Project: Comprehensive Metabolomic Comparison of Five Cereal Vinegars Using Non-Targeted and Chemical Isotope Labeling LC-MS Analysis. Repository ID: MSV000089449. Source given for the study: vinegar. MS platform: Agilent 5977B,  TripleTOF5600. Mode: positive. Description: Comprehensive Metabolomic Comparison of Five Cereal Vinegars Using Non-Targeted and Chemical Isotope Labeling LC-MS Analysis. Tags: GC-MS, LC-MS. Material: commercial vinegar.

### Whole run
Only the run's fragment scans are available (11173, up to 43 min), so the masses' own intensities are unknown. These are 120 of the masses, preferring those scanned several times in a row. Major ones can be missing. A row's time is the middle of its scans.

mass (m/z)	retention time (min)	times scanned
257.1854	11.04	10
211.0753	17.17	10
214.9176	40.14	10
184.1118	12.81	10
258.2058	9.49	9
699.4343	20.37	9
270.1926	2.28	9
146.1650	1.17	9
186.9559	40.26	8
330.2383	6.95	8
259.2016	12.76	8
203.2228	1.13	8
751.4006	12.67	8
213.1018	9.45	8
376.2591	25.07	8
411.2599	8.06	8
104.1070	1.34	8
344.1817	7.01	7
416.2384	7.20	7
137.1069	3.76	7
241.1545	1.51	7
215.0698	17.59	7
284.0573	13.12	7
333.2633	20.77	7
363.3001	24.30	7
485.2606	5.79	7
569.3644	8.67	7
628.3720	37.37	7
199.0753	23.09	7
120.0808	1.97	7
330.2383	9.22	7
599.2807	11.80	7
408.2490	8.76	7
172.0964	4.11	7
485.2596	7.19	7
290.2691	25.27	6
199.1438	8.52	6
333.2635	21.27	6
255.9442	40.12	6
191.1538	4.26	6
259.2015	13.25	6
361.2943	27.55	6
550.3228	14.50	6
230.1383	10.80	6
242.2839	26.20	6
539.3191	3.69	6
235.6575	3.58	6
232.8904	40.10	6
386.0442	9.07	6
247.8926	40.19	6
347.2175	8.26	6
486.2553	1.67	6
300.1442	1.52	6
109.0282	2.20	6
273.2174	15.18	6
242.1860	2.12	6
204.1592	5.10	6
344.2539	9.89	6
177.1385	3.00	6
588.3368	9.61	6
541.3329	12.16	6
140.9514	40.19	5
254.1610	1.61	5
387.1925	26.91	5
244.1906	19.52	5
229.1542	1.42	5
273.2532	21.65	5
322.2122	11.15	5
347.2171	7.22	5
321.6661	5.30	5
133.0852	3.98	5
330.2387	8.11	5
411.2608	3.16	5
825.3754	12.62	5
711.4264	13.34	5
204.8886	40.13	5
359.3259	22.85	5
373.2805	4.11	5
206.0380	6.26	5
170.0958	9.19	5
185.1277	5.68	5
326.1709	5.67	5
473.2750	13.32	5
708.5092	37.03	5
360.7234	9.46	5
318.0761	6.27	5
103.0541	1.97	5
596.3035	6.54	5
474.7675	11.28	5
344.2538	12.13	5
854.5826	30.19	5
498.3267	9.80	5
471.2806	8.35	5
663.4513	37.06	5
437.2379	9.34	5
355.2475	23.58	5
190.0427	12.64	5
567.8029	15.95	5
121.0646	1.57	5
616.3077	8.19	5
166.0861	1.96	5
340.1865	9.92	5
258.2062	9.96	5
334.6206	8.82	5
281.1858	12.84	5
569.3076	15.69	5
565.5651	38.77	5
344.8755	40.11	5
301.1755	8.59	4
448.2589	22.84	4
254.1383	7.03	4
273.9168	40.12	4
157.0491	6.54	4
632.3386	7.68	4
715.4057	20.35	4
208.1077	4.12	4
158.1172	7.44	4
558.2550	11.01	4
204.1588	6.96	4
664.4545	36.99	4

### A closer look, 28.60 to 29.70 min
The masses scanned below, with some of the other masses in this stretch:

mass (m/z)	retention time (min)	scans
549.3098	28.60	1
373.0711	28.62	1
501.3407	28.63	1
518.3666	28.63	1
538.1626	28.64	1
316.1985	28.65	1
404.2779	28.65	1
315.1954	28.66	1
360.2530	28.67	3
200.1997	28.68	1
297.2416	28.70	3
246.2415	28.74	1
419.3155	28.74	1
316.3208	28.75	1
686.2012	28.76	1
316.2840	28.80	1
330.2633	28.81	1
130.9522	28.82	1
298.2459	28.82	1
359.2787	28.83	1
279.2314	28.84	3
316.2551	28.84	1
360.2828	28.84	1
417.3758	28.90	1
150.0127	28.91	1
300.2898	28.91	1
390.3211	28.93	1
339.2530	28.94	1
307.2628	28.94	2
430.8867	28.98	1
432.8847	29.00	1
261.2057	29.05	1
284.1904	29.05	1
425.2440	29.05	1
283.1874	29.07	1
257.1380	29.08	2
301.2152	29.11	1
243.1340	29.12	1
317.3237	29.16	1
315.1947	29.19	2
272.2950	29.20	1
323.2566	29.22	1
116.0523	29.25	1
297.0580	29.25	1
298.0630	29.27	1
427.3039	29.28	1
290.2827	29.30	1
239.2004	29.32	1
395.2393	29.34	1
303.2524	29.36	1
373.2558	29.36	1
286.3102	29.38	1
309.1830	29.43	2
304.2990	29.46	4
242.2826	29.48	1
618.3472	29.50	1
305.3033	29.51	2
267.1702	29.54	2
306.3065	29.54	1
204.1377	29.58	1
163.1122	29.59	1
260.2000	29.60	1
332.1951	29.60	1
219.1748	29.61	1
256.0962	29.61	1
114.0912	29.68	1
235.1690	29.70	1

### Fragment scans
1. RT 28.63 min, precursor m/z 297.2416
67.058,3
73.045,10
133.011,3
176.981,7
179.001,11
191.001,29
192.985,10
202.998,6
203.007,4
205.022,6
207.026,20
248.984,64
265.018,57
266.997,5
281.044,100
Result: Reads as siloxane background ion. A better scan would help confirm this.

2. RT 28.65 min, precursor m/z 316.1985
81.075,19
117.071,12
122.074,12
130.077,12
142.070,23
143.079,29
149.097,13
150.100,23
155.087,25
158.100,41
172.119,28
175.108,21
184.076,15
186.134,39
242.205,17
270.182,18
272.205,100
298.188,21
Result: Ion formula probably C20H27O3+. What was isolated is the M+1 isotope of that ion.

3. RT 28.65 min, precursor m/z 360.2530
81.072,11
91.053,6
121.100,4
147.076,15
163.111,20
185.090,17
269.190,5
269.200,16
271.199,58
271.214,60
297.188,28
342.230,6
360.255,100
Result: Ion formula probably C22H34NO3+.

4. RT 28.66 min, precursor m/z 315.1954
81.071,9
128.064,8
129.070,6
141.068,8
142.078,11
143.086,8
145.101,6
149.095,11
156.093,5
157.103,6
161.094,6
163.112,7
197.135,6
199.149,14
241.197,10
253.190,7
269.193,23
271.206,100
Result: The ion is C20H27O3+.
Peaks:
  81.071 C6H9+
  129.070 C10H9+
  142.078 C11H10+•
  143.086 C11H11+
  145.101 C11H13+
  163.112 C11H15O+
  199.149 C15H19+
  271.206 C19H27O+ (CO2 lost)

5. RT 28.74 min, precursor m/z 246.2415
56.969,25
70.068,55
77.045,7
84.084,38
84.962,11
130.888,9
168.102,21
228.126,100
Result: Ion formula probably C14H32NO2+.

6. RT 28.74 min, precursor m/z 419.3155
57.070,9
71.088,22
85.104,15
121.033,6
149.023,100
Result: Likely formula C26H42O4 ([M+H]+, ion C26H43O4+).
Peaks:
  57.070 C4H9+
  149.023 C8H5O3+

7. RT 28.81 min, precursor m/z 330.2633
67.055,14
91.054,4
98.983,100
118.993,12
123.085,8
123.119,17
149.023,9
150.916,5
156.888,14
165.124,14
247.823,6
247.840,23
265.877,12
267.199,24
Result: Ion formula probably C18H36NO4+. Some main peaks are unassigned, so the spectrum may be mixed.

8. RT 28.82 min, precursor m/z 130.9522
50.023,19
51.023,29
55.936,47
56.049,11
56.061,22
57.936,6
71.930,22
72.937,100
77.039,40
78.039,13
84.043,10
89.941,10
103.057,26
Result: Unknown.

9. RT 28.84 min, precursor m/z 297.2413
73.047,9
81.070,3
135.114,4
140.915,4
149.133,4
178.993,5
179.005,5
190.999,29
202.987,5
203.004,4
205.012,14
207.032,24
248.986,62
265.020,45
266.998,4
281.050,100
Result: Reads as siloxane background ion.

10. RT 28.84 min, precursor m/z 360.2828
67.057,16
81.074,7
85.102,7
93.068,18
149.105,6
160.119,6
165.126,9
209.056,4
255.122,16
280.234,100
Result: Ion formula probably C20H39O5+. What was isolated is the M+1 isotope of that ion.

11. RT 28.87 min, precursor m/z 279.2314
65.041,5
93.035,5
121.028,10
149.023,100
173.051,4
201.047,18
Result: Ion formula probably C18H31O2+. The call may need more than this one scan. Some main peaks are unassigned, so the spectrum may be mixed.

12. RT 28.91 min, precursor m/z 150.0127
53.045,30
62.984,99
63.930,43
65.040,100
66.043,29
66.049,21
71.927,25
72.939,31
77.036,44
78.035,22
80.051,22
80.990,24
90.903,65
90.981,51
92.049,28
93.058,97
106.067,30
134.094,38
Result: No confident match or formula.

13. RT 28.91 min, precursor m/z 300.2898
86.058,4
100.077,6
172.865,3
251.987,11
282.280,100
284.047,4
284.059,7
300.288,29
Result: Losses from the precursor: H2O to 282.280. Formula candidates: C18H38NO2+, score 0.91. Top candidate: [M+H]+ of C18H37NO2. If C18H38NO2+: fragment formulas: 282.280 C18H36NO+, 100.077 C5H10NO+. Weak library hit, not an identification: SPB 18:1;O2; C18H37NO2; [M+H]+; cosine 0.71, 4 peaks.

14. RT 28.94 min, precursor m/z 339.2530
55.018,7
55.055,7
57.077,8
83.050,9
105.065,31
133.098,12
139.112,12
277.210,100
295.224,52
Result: Ion formula probably C20H35O4+.

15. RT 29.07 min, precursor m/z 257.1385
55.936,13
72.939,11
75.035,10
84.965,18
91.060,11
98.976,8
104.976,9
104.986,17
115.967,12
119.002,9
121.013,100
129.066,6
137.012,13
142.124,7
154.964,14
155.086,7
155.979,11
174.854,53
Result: No confident match or formula.

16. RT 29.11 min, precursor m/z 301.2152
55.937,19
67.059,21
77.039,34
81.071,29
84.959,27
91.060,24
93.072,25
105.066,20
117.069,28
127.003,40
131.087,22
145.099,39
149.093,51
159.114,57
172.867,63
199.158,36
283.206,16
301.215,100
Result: Likely formula C20H28O2 ([M+H]+, ion C20H29O2+).

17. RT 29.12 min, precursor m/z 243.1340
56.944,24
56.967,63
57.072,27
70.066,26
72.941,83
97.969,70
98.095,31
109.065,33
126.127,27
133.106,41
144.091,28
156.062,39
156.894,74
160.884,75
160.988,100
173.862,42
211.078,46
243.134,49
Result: Ion formula probably C11H19N2O4+. The call may need more than this one scan. Some main peaks are unassigned, so the spectrum may be mixed.

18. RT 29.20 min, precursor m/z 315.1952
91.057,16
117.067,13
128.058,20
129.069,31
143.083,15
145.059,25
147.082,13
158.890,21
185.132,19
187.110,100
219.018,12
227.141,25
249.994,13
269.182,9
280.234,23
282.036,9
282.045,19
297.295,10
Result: The ion is C20H27O3+.

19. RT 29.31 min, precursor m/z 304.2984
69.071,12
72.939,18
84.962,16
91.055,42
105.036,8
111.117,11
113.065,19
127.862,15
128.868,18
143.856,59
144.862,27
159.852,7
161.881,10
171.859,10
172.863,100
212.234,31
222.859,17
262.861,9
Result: The ion is C21H38N+. Some main peaks are unassigned, so the spectrum may be mixed.

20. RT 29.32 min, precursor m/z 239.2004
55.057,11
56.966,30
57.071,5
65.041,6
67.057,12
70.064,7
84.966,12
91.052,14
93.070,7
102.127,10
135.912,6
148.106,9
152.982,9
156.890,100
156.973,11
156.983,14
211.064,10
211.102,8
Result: Ion formula probably C15H27O2+. Some main peaks are unassigned, so the spectrum may be mixed.

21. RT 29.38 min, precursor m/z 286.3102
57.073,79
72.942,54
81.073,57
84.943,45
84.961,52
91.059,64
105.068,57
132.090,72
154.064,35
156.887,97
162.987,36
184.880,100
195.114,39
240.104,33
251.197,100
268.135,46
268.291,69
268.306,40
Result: No annotation.

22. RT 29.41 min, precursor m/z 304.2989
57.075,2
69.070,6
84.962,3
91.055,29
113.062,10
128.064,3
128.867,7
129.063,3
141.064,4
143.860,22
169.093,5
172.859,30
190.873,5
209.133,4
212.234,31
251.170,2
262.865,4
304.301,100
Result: The ion is C21H38N+.

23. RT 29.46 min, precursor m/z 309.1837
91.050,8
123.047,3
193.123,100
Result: Ion formula probably C21H25O2+.
Peaks:
  193.123 C12H17O2+

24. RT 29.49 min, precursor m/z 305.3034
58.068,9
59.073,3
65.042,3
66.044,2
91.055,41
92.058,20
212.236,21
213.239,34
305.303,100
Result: The ion is C21H38N+. What was isolated is the M+1 isotope of that ion.

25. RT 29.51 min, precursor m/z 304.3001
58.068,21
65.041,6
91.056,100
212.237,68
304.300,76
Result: [M]+ of C21H38N: Benzododecinium, CCCCCCCCCCCC[N+](C)(C)Cc1ccccc1, or an isomer much like it. Class: Benzene and substituted derivatives.
Peaks:
  91.056 C7H7+
  212.237 C14H30N+ (C7H8 lost)
  304.300 C21H38N+ precursor
Structure candidates for C21H38N [M]+, most likely first:
  Benzododecinium, CCCCCCCCCCCC[N+](C)(C)Cc1ccccc1 48%
  not listed 52%

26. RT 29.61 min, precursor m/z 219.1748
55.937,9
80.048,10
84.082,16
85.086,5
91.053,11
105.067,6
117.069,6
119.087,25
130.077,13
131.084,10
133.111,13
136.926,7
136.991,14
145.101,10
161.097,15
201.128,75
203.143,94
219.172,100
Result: By mass alone: 145.101 C11H13+, 117.069 C9H9+.

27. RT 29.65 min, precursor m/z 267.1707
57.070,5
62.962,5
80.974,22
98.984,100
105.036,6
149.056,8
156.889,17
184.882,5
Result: Likely formula C12H27O4P ([M+H]+, ion C12H28O4P+).
Peaks:
  57.070 C4H9+
  80.974 H2O3P+
  98.984 H4O4P+

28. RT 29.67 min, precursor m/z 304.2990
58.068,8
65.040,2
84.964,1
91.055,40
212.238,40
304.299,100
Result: [M]+ of C21H38N: Benzododecinium, CCCCCCCCCCCC[N+](C)(C)Cc1ccccc1, or an isomer much like it. Class: Benzene and substituted derivatives.
Peaks:
  91.055 C7H7+
  212.238 C14H30N+ (C7H8 lost)
  304.299 C21H38N+ precursor
Structure candidates for C21H38N [M]+, most likely first:
  Benzododecinium, CCCCCCCCCCCC[N+](C)(C)Cc1ccccc1 48%
  not listed 52%

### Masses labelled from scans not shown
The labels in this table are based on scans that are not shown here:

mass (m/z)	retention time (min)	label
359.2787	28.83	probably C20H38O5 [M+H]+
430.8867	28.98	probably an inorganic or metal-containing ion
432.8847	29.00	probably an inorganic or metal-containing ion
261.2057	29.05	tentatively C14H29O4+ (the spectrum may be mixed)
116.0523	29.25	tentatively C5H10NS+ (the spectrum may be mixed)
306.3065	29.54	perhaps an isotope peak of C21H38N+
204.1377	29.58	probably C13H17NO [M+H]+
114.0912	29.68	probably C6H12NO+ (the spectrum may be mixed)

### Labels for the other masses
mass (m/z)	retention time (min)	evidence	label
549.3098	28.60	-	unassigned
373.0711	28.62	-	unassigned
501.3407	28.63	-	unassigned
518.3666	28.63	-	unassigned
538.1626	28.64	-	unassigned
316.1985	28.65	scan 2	perhaps an isotope peak of C20H27O3+
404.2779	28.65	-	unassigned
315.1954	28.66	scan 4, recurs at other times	C20H27O3+ (perhaps background, or a peak's tail)
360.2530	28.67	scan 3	tentatively C22H34NO3+
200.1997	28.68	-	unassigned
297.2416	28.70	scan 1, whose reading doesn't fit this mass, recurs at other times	unassigned (perhaps background, or a peak's tail)
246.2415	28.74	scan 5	tentatively C14H32NO2+
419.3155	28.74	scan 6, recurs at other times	probably C26H42O4 [M+H]+ (perhaps background, or a peak's tail)
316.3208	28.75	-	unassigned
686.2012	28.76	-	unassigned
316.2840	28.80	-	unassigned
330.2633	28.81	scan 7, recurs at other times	tentatively C18H36NO4+ (the spectrum may be mixed) (perhaps background, or a peak's tail)
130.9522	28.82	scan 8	unassigned
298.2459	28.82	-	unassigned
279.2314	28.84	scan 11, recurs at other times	tentatively C18H31O2+ (the spectrum may be mixed) (perhaps background, or a peak's tail)
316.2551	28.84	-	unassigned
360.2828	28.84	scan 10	perhaps an isotope peak of C20H39O5+
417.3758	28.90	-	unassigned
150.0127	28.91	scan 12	unassigned
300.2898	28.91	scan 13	unassigned
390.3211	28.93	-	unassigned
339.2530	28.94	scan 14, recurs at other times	tentatively C20H35O4+ (perhaps background, or a peak's tail)
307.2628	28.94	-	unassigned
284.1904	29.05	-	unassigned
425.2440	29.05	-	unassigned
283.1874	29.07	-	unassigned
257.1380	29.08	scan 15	unassigned
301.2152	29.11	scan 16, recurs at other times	probably C20H28O2 [M+H]+ (perhaps background, or a peak's tail)
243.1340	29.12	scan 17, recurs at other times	tentatively C11H19N2O4+ (the spectrum may be mixed) (perhaps background, or a peak's tail)
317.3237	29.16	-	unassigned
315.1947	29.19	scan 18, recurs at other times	probably C20H27O3+ (perhaps background, or a peak's tail)
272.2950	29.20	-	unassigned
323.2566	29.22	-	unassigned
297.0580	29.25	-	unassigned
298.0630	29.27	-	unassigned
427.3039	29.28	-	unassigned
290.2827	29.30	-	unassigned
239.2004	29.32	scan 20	tentatively C15H27O2+ (the spectrum may be mixed)
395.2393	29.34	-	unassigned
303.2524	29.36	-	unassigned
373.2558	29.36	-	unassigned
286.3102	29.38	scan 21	unassigned
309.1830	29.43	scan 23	tentatively C21H25O2+
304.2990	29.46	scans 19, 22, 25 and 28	Benzododecinium or an isomer, C21H38N [M]+, usually a lab contaminant
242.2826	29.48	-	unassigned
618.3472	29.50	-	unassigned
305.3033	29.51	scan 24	perhaps an isotope peak of C21H38N+
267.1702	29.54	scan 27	probably C12H27O4P [M+H]+
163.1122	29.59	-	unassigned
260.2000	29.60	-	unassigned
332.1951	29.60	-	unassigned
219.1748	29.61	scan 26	unassigned
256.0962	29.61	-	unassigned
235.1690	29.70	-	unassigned